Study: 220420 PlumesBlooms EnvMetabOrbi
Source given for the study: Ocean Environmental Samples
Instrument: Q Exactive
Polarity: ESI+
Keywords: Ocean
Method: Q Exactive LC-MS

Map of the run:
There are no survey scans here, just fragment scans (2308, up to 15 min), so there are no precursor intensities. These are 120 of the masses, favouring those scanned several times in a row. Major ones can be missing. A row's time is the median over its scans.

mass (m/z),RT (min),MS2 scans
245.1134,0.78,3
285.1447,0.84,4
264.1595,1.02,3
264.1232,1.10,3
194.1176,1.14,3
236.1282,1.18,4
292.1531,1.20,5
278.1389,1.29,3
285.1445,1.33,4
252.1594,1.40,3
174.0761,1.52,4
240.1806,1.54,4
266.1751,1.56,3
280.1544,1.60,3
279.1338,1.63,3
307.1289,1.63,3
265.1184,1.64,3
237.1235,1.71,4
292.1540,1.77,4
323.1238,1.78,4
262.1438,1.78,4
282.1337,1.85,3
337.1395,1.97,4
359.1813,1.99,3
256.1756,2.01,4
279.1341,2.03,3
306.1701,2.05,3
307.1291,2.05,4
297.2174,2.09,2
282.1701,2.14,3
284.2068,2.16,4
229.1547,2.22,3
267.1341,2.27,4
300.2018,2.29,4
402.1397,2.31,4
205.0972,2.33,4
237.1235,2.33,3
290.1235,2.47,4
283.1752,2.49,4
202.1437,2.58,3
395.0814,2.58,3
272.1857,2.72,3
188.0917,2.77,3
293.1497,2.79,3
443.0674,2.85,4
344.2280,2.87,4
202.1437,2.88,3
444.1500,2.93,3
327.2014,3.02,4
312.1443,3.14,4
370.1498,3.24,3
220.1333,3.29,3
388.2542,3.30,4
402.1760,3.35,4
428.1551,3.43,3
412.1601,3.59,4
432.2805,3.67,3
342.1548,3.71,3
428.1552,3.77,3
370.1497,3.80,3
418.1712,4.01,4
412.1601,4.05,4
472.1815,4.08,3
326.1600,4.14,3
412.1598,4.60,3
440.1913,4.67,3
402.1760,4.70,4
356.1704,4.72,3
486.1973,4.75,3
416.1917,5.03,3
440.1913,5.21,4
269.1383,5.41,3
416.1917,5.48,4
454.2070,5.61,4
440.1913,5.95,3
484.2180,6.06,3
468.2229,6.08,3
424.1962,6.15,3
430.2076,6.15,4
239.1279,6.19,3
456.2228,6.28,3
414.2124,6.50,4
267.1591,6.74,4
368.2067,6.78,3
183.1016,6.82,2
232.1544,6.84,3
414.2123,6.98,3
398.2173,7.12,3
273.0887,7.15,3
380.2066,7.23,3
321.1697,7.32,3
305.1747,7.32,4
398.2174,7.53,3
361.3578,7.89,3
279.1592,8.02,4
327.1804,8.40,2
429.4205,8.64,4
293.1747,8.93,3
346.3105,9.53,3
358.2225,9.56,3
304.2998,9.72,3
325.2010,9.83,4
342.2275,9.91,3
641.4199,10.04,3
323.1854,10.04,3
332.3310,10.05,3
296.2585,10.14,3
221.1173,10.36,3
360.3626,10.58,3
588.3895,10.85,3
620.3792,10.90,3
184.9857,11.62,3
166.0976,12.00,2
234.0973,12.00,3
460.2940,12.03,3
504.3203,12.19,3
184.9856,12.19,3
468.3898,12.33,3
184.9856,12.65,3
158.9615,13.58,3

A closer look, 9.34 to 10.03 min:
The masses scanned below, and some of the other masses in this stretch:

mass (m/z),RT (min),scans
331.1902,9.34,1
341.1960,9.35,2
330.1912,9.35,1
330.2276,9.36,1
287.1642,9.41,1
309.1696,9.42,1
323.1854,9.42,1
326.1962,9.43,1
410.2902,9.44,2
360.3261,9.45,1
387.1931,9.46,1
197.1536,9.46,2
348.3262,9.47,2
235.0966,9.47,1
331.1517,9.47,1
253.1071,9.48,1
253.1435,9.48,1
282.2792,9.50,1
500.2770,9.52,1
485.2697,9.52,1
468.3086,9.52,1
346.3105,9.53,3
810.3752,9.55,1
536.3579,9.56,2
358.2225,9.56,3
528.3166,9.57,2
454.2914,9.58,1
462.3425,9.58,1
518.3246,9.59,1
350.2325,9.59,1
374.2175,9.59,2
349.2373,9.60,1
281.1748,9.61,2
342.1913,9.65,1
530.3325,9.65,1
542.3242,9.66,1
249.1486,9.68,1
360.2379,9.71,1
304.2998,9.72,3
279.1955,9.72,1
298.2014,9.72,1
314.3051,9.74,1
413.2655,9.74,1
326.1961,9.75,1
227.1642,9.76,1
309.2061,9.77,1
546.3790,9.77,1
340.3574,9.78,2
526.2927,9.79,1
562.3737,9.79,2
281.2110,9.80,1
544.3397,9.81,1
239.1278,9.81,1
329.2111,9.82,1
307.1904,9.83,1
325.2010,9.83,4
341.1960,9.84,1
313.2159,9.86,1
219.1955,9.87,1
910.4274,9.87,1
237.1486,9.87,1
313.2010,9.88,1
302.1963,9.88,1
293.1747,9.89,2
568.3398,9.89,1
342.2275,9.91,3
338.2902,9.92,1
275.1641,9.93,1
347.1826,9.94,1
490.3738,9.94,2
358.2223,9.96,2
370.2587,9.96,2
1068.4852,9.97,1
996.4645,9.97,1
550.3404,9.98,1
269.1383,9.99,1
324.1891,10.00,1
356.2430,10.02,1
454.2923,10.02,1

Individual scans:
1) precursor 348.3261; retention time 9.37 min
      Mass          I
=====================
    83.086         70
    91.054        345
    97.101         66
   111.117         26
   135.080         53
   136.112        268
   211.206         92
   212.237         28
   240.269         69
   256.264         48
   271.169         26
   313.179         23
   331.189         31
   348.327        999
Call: The ion is C23H42NO+. (p = 1.00).
Structure candidates for C23H42NO [M]+, most likely first:
CCCCCCCCCCCCCC(O)[N+](C)(C)Cc1ccccc1 (in silico) (5%)
benzyl-(1-hydroxytetradecan-2-yl)-dimethylazanium, CCCCCCCCCCCCC(CO)[N+](C)(C)Cc1ccccc1 (3%)
CCCCCCCCCCC(O)CCC[N+](C)(C)Cc1ccccc1 (in silico) (3%)
CCCCCCCCCCCCC(O)C[N+](C)(C)Cc1ccccc1 (in silico) (3%)
other (86%)
Assigned peaks:
m/z 348.327 C23H42NO+ (precursor)
m/z 256.264 C16H34NO+ (C7H8 lost)
m/z 240.269 C16H34N+
m/z 212.237 C14H30N+
m/z 211.206 C14H27O+
m/z 136.112 C9H14N+
m/z 135.080 C9H11O+
m/z 111.117 C8H15+
m/z 97.101 C7H13+
m/z 91.054 C7H7+
m/z 83.086 C6H11+

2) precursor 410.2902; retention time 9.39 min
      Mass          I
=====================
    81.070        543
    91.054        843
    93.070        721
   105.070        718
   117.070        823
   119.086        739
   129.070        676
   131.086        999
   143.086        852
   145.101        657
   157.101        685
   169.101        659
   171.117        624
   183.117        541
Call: The ion is C23H40NO5+. (p = 1.00).
Assigned peaks:
m/z 183.117 C14H15+
m/z 171.117 C13H15+
m/z 169.101 C13H13+
m/z 157.101 C12H13+
m/z 145.101 C11H13+
m/z 143.086 C11H11+
m/z 131.086 C10H11+
m/z 129.070 C10H9+
m/z 119.086 C9H11+
m/z 117.070 C9H9+
m/z 105.070 C8H9+
m/z 93.070 C7H9+
m/z 91.054 C7H7+
m/z 81.070 C6H9+

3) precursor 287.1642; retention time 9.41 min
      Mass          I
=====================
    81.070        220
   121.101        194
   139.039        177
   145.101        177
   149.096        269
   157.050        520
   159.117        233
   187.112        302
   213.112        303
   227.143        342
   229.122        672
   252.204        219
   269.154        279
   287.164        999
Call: The ion is C18H23O3+. (p = 1.00).
Assigned peaks:
m/z 287.164 C18H23O3+ (precursor)
m/z 269.154 C18H21O2+ (H2O lost)
m/z 229.122 C15H17O2+ (C3H6O lost)
m/z 227.143 C16H19O+ (C2H4O2 lost)
m/z 187.112 C13H15O+
m/z 159.117 C12H15+
m/z 149.096 C10H13O+
m/z 145.101 C11H13+
m/z 139.039 C7H7O3+
m/z 121.101 C9H13+
m/z 81.070 C6H9+

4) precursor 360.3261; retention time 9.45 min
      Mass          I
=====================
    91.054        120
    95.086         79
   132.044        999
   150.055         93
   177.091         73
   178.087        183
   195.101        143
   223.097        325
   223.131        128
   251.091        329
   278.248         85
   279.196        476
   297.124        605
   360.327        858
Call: Ion formula probably C24H42NO+. The call may need more than this one scan. Some main peaks are unassigned, so the spectrum may be mixed.

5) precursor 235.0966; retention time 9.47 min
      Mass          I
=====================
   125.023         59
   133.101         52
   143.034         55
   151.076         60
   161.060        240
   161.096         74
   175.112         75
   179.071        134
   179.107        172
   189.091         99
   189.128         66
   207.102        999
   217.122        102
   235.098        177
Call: The ion is C13H15O4+. (p = 1.00).
Assigned peaks:
m/z 235.098 C13H15O4+ (precursor)
m/z 207.102 C12H15O3+ (CO lost)
m/z 189.091 C12H13O2+ (CH2O2 lost)
m/z 179.107 C11H15O2+ (C2O2 lost)
m/z 179.071 C10H11O3+ (C3H4O lost)
m/z 161.096 C11H13O+ (C2H2O3 lost)
m/z 161.060 C10H9O2+ (C3H6O2 lost)
m/z 151.076 C9H11O2+ (C4H4O2 lost)
m/z 143.034 C6H7O4+ (C7H8 lost)
m/z 133.101 C10H13+
m/z 125.023 C6H5O3+

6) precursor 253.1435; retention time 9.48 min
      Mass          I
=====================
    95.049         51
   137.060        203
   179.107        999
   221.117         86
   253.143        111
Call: Likely formula C14H20O4 ([M+H]+, ion C14H21O4+). (p = 0.90).
Assigned peaks:
m/z 253.143 C14H21O4+ (precursor)
m/z 221.117 C13H17O3+ (CH4O lost)
m/z 179.107 C11H15O2+ (C3H6O2 lost)
m/z 137.060 C8H9O2+
m/z 95.049 C6H7O+

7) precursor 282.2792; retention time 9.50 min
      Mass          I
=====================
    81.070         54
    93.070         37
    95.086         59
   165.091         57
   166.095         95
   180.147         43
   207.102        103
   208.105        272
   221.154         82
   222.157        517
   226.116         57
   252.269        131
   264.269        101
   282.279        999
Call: Ion formula probably C18H36NO+.

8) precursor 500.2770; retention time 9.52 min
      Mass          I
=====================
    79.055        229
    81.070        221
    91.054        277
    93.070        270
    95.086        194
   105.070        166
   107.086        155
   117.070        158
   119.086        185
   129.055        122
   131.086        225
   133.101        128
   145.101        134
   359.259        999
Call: LPE 20:5, C25H42NO7P, [M+H]+; lysophosphatidylethanolamine by its class-specific fragments.
Assigned peaks:
m/z 359.259 C23H35O3+
m/z 145.101 C11H13+
m/z 133.101 C10H13+
m/z 131.086 C10H11+
m/z 129.055 C6H9O3+
m/z 119.086 C9H11+
m/z 117.070 C9H9+
m/z 107.086 C8H11+
m/z 105.070 C8H9+
m/z 95.086 C7H11+
m/z 93.070 C7H9+
m/z 91.054 C7H7+
m/z 81.070 C6H9+
m/z 79.055 C6H7+

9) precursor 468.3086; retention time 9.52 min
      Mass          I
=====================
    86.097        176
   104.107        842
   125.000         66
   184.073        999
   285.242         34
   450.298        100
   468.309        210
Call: Fragments are those of a lysophosphatidylcholine. Mass fits LPC 14:0, C22H46NO7P, as [M+H]+.
Assigned peaks:
m/z 468.309 C22H47NO7P+ (precursor)
m/z 450.298 C22H45NO6P+ (H2O lost)
m/z 184.073 C5H15NO4P+
m/z 125.000 C2H6O4P+
m/z 104.107 C5H14NO+
m/z 86.097 C5H12N+

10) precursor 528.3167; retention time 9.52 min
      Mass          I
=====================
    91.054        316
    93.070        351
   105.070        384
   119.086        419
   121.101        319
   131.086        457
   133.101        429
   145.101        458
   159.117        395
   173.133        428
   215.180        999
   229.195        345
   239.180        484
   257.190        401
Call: Ion formula probably C27H46NO9+. (p = 0.60).
Assigned peaks:
m/z 257.190 C18H25O+
m/z 239.180 C18H23+
m/z 229.195 C17H25+
m/z 215.180 C16H23+
m/z 173.133 C13H17+
m/z 159.117 C12H15+
m/z 145.101 C11H13+
m/z 133.101 C10H13+
m/z 131.086 C10H11+
m/z 121.101 C9H13+
m/z 119.086 C9H11+
m/z 105.070 C8H9+
m/z 93.070 C7H9+
m/z 91.054 C7H7+

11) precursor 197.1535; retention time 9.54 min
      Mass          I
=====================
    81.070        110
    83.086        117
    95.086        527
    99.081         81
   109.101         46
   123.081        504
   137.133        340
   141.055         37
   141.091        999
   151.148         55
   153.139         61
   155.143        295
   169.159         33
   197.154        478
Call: The ion is C12H21O2+. (p = 1.00).
Assigned peaks:
m/z 197.154 C12H21O2+ (precursor)
m/z 155.143 C10H19O+ (C2H2O lost)
m/z 151.148 C11H19+ (CH2O2 lost)
m/z 141.091 C8H13O2+ (C4H8 lost)
m/z 137.133 C10H17+ (C2H4O2 lost)
m/z 123.081 C8H11O+ (C4H10O lost)
m/z 109.101 C8H13+ (C4H8O2 lost)
m/z 99.081 C6H11O+ (C6H10O lost)
m/z 95.086 C7H11+
m/z 83.086 C6H11+
m/z 81.070 C6H9+

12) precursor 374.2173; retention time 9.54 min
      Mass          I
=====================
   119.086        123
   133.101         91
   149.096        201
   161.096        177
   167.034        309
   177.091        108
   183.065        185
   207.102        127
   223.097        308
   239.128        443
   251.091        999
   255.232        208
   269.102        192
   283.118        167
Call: Likely formula C18H28O7 ([M+NH4]+, ion C18H32NO7+). Some main peaks are unassigned, so the spectrum may be mixed.

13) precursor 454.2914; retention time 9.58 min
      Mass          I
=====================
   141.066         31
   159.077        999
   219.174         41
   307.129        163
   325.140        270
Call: Likely formula C23H36N2O6 ([M+NH4]+, ion C23H40N3O6+). (p = 0.96).
Structure candidates for C23H36N2O6 [M+NH4]+, most likely first:
CC(C)(C)c1cc(CCC(=O)OCCNC(=O)C(=O)NCCO)cc(C(C)(C)C)c1O (in silico) (23%)
other (77%)
Assigned peaks:
m/z 325.140 C15H21N2O6+
m/z 219.174 C15H23O+
m/z 159.077 C6H11N2O3+

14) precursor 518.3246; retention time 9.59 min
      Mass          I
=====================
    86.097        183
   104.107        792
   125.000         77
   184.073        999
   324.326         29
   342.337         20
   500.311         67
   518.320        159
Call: lysophosphatidylcholine; LPC 18:3; C26H48NO7P; [M+H]+.
Assigned peaks:
m/z 518.320 C26H49NO7P+ (precursor)
m/z 184.073 C5H15NO4P+
m/z 125.000 C2H6O4P+
m/z 104.107 C5H14NO+
m/z 86.097 C5H12N+

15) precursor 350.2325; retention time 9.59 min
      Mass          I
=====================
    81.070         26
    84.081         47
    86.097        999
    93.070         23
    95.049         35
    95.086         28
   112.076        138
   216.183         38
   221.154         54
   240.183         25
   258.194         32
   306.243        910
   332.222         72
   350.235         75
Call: The ion is C20H32NO4+. (p = 1.00).
Assigned peaks:
m/z 350.235 C20H32NO4+ (precursor)
m/z 332.222 C20H30NO3+ (H2O lost)
m/z 306.243 C19H32NO2+ (CO2 lost)
m/z 221.154 C14H21O2+
m/z 112.076 C6H10NO+
m/z 86.097 C5H12N+
m/z 84.081 C5H10N+

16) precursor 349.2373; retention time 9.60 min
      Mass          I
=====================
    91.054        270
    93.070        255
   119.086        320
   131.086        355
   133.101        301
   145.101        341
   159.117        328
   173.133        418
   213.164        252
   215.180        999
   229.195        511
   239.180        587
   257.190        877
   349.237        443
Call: The ion is C21H33O4+. (p = 1.00).
Assigned peaks:
m/z 349.237 C21H33O4+ (precursor)
m/z 257.190 C18H25O+ (C3H8O3 lost)
m/z 239.180 C18H23+
m/z 229.195 C17H25+
m/z 215.180 C16H23+
m/z 213.164 C16H21+
m/z 173.133 C13H17+
m/z 159.117 C12H15+
m/z 145.101 C11H13+
m/z 133.101 C10H13+
m/z 131.086 C10H11+
m/z 119.086 C9H11+
m/z 93.070 C7H9+
m/z 91.054 C7H7+

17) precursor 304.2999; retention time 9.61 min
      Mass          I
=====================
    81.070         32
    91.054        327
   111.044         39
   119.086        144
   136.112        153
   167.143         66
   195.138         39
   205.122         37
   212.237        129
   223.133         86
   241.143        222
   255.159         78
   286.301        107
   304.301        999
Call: The ion is C21H38N+. (p = 0.99).
Assigned peaks:
m/z 304.301 C21H38N+ (precursor)
m/z 212.237 C14H30N+ (C7H8 lost)
m/z 136.112 C9H14N+
m/z 119.086 C9H11+
m/z 91.054 C7H7+
m/z 81.070 C6H9+

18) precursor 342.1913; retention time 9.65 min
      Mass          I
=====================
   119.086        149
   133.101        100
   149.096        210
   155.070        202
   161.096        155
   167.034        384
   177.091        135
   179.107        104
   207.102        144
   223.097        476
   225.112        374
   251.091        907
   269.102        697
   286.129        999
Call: The ion is C17H28NO6+. (p = 0.97).
Assigned peaks:
m/z 286.129 C13H20NO6+ (C4H8 lost)
m/z 269.102 C13H17O6+ (C4H11N lost)
m/z 225.112 C12H17O4+
m/z 223.097 C12H15O4+
m/z 207.102 C12H15O3+
m/z 179.107 C11H15O2+
m/z 177.091 C11H13O2+
m/z 167.034 C8H7O4+
m/z 161.096 C11H13O+
m/z 155.070 C8H11O3+
m/z 149.096 C10H13O+
m/z 133.101 C10H13+
m/z 119.086 C9H11+

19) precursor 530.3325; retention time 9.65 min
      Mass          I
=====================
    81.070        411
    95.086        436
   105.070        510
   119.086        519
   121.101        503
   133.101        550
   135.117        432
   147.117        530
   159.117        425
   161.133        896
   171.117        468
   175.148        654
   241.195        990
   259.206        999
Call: Likely formula C27H44O9 ([M+NH4]+, ion C27H48NO9+). (p = 0.97).
Assigned peaks:
m/z 259.206 C18H27O+
m/z 241.195 C18H25+
m/z 175.148 C13H19+
m/z 171.117 C13H15+
m/z 161.133 C12H17+
m/z 159.117 C12H15+
m/z 147.117 C11H15+
m/z 135.117 C10H15+
m/z 133.101 C10H13+
m/z 121.101 C9H13+
m/z 119.086 C9H11+
m/z 105.070 C8H9+
m/z 95.086 C7H11+
m/z 81.070 C6H9+

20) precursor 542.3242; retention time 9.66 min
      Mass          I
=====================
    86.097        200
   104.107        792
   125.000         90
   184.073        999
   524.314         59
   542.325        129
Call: Lipid: LPC 20:5 (C28H48NO7P, [M+H]+). The chain is known only by its carbons and double bonds.
Assigned peaks:
m/z 542.325 C28H49NO7P+ (precursor)
m/z 524.314 C28H47NO6P+ (H2O lost)
m/z 184.073 C5H15NO4P+
m/z 125.000 C2H6O4P+
m/z 104.107 C5H14NO+
m/z 86.097 C5H12N+

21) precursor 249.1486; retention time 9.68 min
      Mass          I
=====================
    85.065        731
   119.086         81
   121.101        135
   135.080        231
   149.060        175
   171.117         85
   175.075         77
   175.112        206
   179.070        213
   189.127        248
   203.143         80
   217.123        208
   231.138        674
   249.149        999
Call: The ion is C15H21O3+. (p = 1.00).
Assigned peaks:
m/z 249.149 C15H21O3+ (precursor)
m/z 231.138 C15H19O2+ (H2O lost)
m/z 217.123 C14H17O2+ (CH4O lost)
m/z 203.143 C14H19O+ (CH2O2 lost)
m/z 189.127 C13H17O+ (C2H4O2 lost)
m/z 179.070 C10H11O3+ (C5H10 lost)
m/z 175.112 C12H15O+ (C3H6O2 lost)
m/z 175.075 C11H11O2+ (C4H10O lost)
m/z 171.117 C13H15+ (C2H6O3 lost)
m/z 149.060 C9H9O2+
m/z 135.080 C9H11O+
m/z 121.101 C9H13+
m/z 119.086 C9H11+
m/z 85.065 C5H9O+

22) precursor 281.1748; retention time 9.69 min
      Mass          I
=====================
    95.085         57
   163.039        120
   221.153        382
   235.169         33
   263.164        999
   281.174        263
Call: Likely formula C16H24O4 ([M+H]+, ion C16H25O4+). (p = 0.91).
Assigned peaks:
m/z 281.174 C16H25O4+ (precursor)
m/z 263.164 C16H23O3+ (H2O lost)
m/z 221.153 C14H21O2+ (C2H4O2 lost)
m/z 95.085 C7H11+

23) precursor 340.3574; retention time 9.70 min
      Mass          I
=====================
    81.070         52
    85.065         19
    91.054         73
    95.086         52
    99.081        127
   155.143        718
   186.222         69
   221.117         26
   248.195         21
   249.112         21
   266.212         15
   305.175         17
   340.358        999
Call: The ion is C22H46NO+. (p = 0.99).
Assigned peaks:
m/z 340.358 C22H46NO+ (precursor)
m/z 186.222 C12H28N+
m/z 155.143 C10H19O+
m/z 99.081 C6H11O+
m/z 95.086 C7H11+
m/z 81.070 C6H9+

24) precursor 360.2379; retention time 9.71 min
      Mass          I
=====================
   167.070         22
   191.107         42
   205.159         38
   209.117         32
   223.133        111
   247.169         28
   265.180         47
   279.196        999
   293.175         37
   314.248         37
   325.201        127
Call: Likely formula C18H30O6 ([M+NH4]+, ion C18H34NO6+). (p = 0.91).
Assigned peaks:
m/z 325.201 C18H29O5+ (H2O + NH3 lost)
m/z 279.196 C17H27O3+
m/z 265.180 C16H25O3+
m/z 191.107 C12H15O2+

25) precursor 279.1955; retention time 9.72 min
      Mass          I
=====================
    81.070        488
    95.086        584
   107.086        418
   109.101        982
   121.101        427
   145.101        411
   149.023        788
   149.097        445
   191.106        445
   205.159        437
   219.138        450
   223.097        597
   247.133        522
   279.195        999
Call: The ion is C17H27O3+. (p = 1.00).
Assigned peaks:
m/z 279.195 C17H27O3+ (precursor)
m/z 219.138 C14H19O2+ (C3H8O lost)
m/z 205.159 C14H21O+ (C3H6O2 lost)
m/z 191.106 C12H15O2+ (C5H12O lost)
m/z 149.097 C10H13O+
m/z 145.101 C11H13+
m/z 121.101 C9H13+
m/z 109.101 C8H13+
m/z 107.086 C8H11+
m/z 95.086 C7H11+
m/z 81.070 C6H9+

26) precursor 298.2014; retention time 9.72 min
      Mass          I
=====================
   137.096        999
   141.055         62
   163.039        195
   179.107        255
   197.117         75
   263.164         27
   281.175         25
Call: The ion is C16H28NO4+. (p = 1.00).
Assigned peaks:
m/z 197.117 C11H17O3+
m/z 179.107 C11H15O2+
m/z 163.039 C9H7O3+
m/z 141.055 C7H9O3+
m/z 137.096 C9H13O+

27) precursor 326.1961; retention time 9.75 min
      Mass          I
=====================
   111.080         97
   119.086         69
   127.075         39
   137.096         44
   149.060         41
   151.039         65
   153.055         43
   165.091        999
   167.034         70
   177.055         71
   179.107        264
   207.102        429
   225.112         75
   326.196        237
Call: The ion is C17H28NO5+. (p = 0.92).
Assigned peaks:
m/z 326.196 C17H28NO5+ (precursor)
m/z 225.112 C12H17O4+
m/z 207.102 C12H15O3+
m/z 179.107 C11H15O2+
m/z 177.055 C10H9O3+
m/z 167.034 C8H7O4+
m/z 165.091 C10H13O2+
m/z 153.055 C8H9O3+
m/z 151.039 C8H7O3+
m/z 149.060 C9H9O2+
m/z 137.096 C9H13O+
m/z 119.086 C9H11+
m/z 111.080 C7H11O+

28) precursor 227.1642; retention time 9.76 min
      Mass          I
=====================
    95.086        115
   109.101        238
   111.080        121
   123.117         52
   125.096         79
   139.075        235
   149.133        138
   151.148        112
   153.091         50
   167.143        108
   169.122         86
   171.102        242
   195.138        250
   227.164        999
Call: The ion is C13H23O3+. (p = 1.00).
Assigned peaks:
m/z 227.164 C13H23O3+ (precursor)
m/z 195.138 C12H19O2+ (CH4O lost)
m/z 171.102 C9H15O3+ (C4H8 lost)
m/z 169.122 C10H17O2+ (C3H6O lost)
m/z 167.143 C11H19O+ (C2H4O2 lost)
m/z 153.091 C9H13O2+ (C4H10O lost)
m/z 151.148 C11H19+ (C2H4O3 lost)
m/z 149.133 C11H17+ (C2H6O3 lost)
m/z 139.075 C8H11O2+ (C5H12O lost)
m/z 125.096 C8H13O+
m/z 123.117 C9H15+
m/z 111.080 C7H11O+
m/z 109.101 C8H13+
m/z 95.086 C7H11+

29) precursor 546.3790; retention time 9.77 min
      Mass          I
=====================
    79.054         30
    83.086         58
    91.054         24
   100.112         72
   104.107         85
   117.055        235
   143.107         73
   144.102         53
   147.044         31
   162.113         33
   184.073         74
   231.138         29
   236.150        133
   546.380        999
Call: Level 3: LDGTS 22:6 | C32H51NO6 | [M+H]+.
Assigned peaks:
m/z 546.380 C32H52NO6+ (precursor)
m/z 236.150 C10H22NO5+
m/z 231.138 C15H19O2+
m/z 162.113 C7H16NO3+
m/z 147.044 C9H7O2+
m/z 144.102 C7H14NO2+
m/z 143.107 C8H15O2+
m/z 117.055 C5H9O3+
m/z 100.112 C6H14N+
m/z 91.054 C7H7+
m/z 83.086 C6H11+
m/z 79.054 C6H7+

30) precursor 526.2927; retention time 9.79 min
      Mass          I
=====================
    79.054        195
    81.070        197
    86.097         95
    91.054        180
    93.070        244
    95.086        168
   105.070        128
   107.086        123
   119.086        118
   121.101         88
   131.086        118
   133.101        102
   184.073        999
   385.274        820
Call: The ion is C27H45NO7P+. (p = 0.99).
Assigned peaks:
m/z 385.274 C25H37O3+
m/z 184.073 C5H15NO4P+
m/z 133.101 C10H13+
m/z 131.086 C10H11+
m/z 121.101 C9H13+
m/z 119.086 C9H11+
m/z 107.086 C8H11+
m/z 105.070 C8H9+
m/z 95.086 C7H11+
m/z 93.070 C7H9+
m/z 91.054 C7H7+
m/z 86.097 C5H12N+
m/z 81.070 C6H9+
m/z 79.054 C6H7+

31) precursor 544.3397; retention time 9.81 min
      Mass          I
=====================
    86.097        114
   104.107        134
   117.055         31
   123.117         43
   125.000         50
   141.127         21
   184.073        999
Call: Level 3: LPC 20:4 | C28H50NO7P | [M+H]+.
Assigned peaks:
m/z 184.073 C5H15NO4P+
m/z 125.000 C2H6O4P+
m/z 123.117 C9H15+
m/z 104.107 C5H14NO+
m/z 86.097 C5H12N+

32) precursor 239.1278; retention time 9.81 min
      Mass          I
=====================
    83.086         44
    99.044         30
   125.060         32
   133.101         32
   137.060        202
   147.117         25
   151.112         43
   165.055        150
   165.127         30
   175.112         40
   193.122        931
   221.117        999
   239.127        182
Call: The ion is C13H19O4+. (p = 1.00).
Assigned peaks:
m/z 239.127 C13H19O4+ (precursor)
m/z 221.117 C13H17O3+ (H2O lost)
m/z 193.122 C12H17O2+ (CH2O2 lost)
m/z 175.112 C12H15O+ (CH2O2 + H2O lost)
m/z 165.055 C9H9O3+ (C4H10O lost)
m/z 151.112 C10H15O+ (C3H4O3 lost)
m/z 137.060 C8H9O2+
m/z 83.086 C6H11+

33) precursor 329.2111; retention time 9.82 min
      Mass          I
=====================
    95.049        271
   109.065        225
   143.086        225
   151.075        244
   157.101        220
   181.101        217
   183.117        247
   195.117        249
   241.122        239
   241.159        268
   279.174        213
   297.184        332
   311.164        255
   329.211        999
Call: The ion is C21H29O3+. (p = 1.00).
Assigned peaks:
m/z 329.211 C21H29O3+ (precursor)
m/z 297.184 C20H25O2+ (CH4O lost)
m/z 279.174 C20H23O+
m/z 241.159 C17H21O+ (C4H8O2 lost)
m/z 241.122 C16H17O2+ (C5H12O lost)
m/z 195.117 C15H15+
m/z 183.117 C14H15+
m/z 181.101 C14H13+
m/z 157.101 C12H13+
m/z 151.075 C9H11O2+
m/z 143.086 C11H11+
m/z 109.065 C7H9O+
m/z 95.049 C6H7O+

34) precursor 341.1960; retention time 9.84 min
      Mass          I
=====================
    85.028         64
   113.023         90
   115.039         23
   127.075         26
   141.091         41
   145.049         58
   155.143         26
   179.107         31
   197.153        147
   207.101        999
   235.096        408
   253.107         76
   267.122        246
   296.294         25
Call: Likely formula C18H28O6 ([M+H]+, ion C18H29O6+). (p = 0.90).
Assigned peaks:
m/z 267.122 C14H19O5+ (C4H10O lost)
m/z 253.107 C13H17O5+ (C5H12O lost)
m/z 207.101 C12H15O3+
m/z 197.153 C12H21O2+
m/z 145.049 C6H9O4+
m/z 141.091 C8H13O2+
m/z 113.023 C5H5O3+
m/z 85.028 C4H5O2+

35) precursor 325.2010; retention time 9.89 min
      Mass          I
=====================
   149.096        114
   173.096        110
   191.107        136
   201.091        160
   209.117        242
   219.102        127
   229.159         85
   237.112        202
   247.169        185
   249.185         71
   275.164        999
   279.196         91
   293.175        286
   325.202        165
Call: The ion is C18H29O5+. (p = 1.00).
Assigned peaks:
m/z 325.202 C18H29O5+ (precursor)
m/z 293.175 C17H25O4+ (CH4O lost)
m/z 279.196 C17H27O3+ (CH2O2 lost)
m/z 275.164 C17H23O3+
m/z 249.185 C16H25O2+ (C2H4O3 lost)
m/z 247.169 C16H23O2+ (C2H6O3 lost)
m/z 237.112 C13H17O4+ (C5H12O lost)
m/z 229.159 C16H21O+
m/z 209.117 C12H17O3+
m/z 191.107 C12H15O2+
m/z 173.096 C12H13O+
m/z 149.096 C10H13O+

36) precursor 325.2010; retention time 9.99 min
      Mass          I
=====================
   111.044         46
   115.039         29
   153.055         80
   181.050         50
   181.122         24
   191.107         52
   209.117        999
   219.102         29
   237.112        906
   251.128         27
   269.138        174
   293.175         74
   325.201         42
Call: Ion formula probably C18H29O5+. (p = 0.84).
Assigned peaks:
m/z 325.201 C18H29O5+ (precursor)
m/z 293.175 C17H25O4+ (CH4O lost)
m/z 269.138 C14H21O5+ (C4H8 lost)
m/z 237.112 C13H17O4+ (C5H12O lost)
m/z 209.117 C12H17O3+
m/z 191.107 C12H15O2+
m/z 181.050 C9H9O4+
m/z 153.055 C8H9O3+
m/z 111.044 C6H7O2+

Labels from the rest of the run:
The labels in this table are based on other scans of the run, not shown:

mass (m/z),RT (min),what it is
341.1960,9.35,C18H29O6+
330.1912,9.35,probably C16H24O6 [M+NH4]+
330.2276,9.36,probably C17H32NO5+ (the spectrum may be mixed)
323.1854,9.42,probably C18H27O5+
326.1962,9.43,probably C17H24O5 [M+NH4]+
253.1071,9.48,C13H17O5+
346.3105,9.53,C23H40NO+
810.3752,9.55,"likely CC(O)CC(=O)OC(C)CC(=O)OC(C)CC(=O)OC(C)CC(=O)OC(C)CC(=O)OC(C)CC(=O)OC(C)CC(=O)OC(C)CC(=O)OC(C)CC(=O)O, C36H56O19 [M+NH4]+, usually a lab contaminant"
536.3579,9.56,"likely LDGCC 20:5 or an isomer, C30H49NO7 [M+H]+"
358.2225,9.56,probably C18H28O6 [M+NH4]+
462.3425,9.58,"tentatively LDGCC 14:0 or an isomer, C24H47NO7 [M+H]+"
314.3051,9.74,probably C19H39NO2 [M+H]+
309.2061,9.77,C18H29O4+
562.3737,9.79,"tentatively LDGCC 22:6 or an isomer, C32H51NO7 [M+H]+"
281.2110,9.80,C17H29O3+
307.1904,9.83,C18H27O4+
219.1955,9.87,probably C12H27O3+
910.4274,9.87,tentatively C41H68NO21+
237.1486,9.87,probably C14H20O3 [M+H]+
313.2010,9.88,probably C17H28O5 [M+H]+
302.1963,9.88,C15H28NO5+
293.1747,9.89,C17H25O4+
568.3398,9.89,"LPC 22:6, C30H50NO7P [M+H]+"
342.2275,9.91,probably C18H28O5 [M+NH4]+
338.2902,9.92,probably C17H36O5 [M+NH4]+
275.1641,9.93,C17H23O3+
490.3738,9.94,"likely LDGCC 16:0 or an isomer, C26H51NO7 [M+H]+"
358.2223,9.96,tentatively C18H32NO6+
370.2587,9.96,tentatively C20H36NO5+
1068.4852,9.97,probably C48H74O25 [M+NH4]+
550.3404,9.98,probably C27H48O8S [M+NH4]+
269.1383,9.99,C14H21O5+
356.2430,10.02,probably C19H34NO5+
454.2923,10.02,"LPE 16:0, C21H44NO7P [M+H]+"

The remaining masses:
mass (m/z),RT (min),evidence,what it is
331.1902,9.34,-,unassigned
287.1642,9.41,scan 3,C18H23O3+
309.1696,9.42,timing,probably [M+H]+ of the molecule that gives 326.1962 (C17H24O5)
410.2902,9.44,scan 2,C23H40NO5+
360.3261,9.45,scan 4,tentatively C24H42NO+ (the spectrum may be mixed)
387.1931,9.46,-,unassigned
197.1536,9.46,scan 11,C12H21O2+
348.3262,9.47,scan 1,C23H42NO+
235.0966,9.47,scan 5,C13H15O4+
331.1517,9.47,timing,probably [M+Na]+ of the molecule that gives 326.1962 (C17H24O5)
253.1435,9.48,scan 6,probably C14H20O4 [M+H]+
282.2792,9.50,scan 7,tentatively C18H36NO+
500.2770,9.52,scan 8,"LPE 20:5, C25H42NO7P [M+H]+"
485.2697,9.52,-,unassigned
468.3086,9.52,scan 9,"LPC 14:0, C22H46NO7P [M+H]+"
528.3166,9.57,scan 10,tentatively C27H46NO9+
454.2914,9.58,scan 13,probably C23H36N2O6 [M+NH4]+
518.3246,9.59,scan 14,"LPC 18:3, C26H48NO7P [M+H]+"
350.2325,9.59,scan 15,C20H32NO4+
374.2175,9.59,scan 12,probably C18H28O7 [M+NH4]+ (the spectrum may be mixed)
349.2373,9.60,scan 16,C21H33O4+
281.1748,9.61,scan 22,probably C16H24O4 [M+H]+
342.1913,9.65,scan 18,C17H28NO6+
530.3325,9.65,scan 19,probably C27H44O9 [M+NH4]+
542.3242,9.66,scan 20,"LPC 20:5, C28H48NO7P [M+H]+"
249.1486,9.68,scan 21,C15H21O3+
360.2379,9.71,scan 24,probably C18H30O6 [M+NH4]+
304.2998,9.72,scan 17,C21H38N+
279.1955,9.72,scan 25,C17H27O3+
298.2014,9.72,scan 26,C16H28NO4+
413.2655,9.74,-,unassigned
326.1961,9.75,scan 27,C17H28NO5+
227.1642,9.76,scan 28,C13H23O3+
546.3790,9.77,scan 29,"LDGTS 22:6, C32H51NO6 [M+H]+"
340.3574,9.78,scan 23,C22H46NO+
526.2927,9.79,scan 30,C27H45NO7P+
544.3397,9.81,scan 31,"LPC 20:4, C28H50NO7P [M+H]+"
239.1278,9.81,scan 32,C13H19O4+
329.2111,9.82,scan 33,C21H29O3+
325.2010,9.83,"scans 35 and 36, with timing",probably [M+H]+ of the molecule that gives 342.2275 (C18H28O5)
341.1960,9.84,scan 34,probably C18H28O6 [M+H]+
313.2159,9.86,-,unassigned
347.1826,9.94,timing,probably [M+Na]+ of the molecule that gives 342.2275 (C18H28O5)
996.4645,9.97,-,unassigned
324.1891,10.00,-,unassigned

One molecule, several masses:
- At 9.43 min, 3 masses probably come from one molecule, C17H24O5: 326.1962 [M+NH4]+, 309.1696 [M+H]+ and 331.1517 [M+Na]+.
- At 9.91 min, 3 masses probably come from one molecule, C18H28O5: 342.2275 [M+NH4]+, 325.2010 [M+H]+ and 347.1826 [M+Na]+.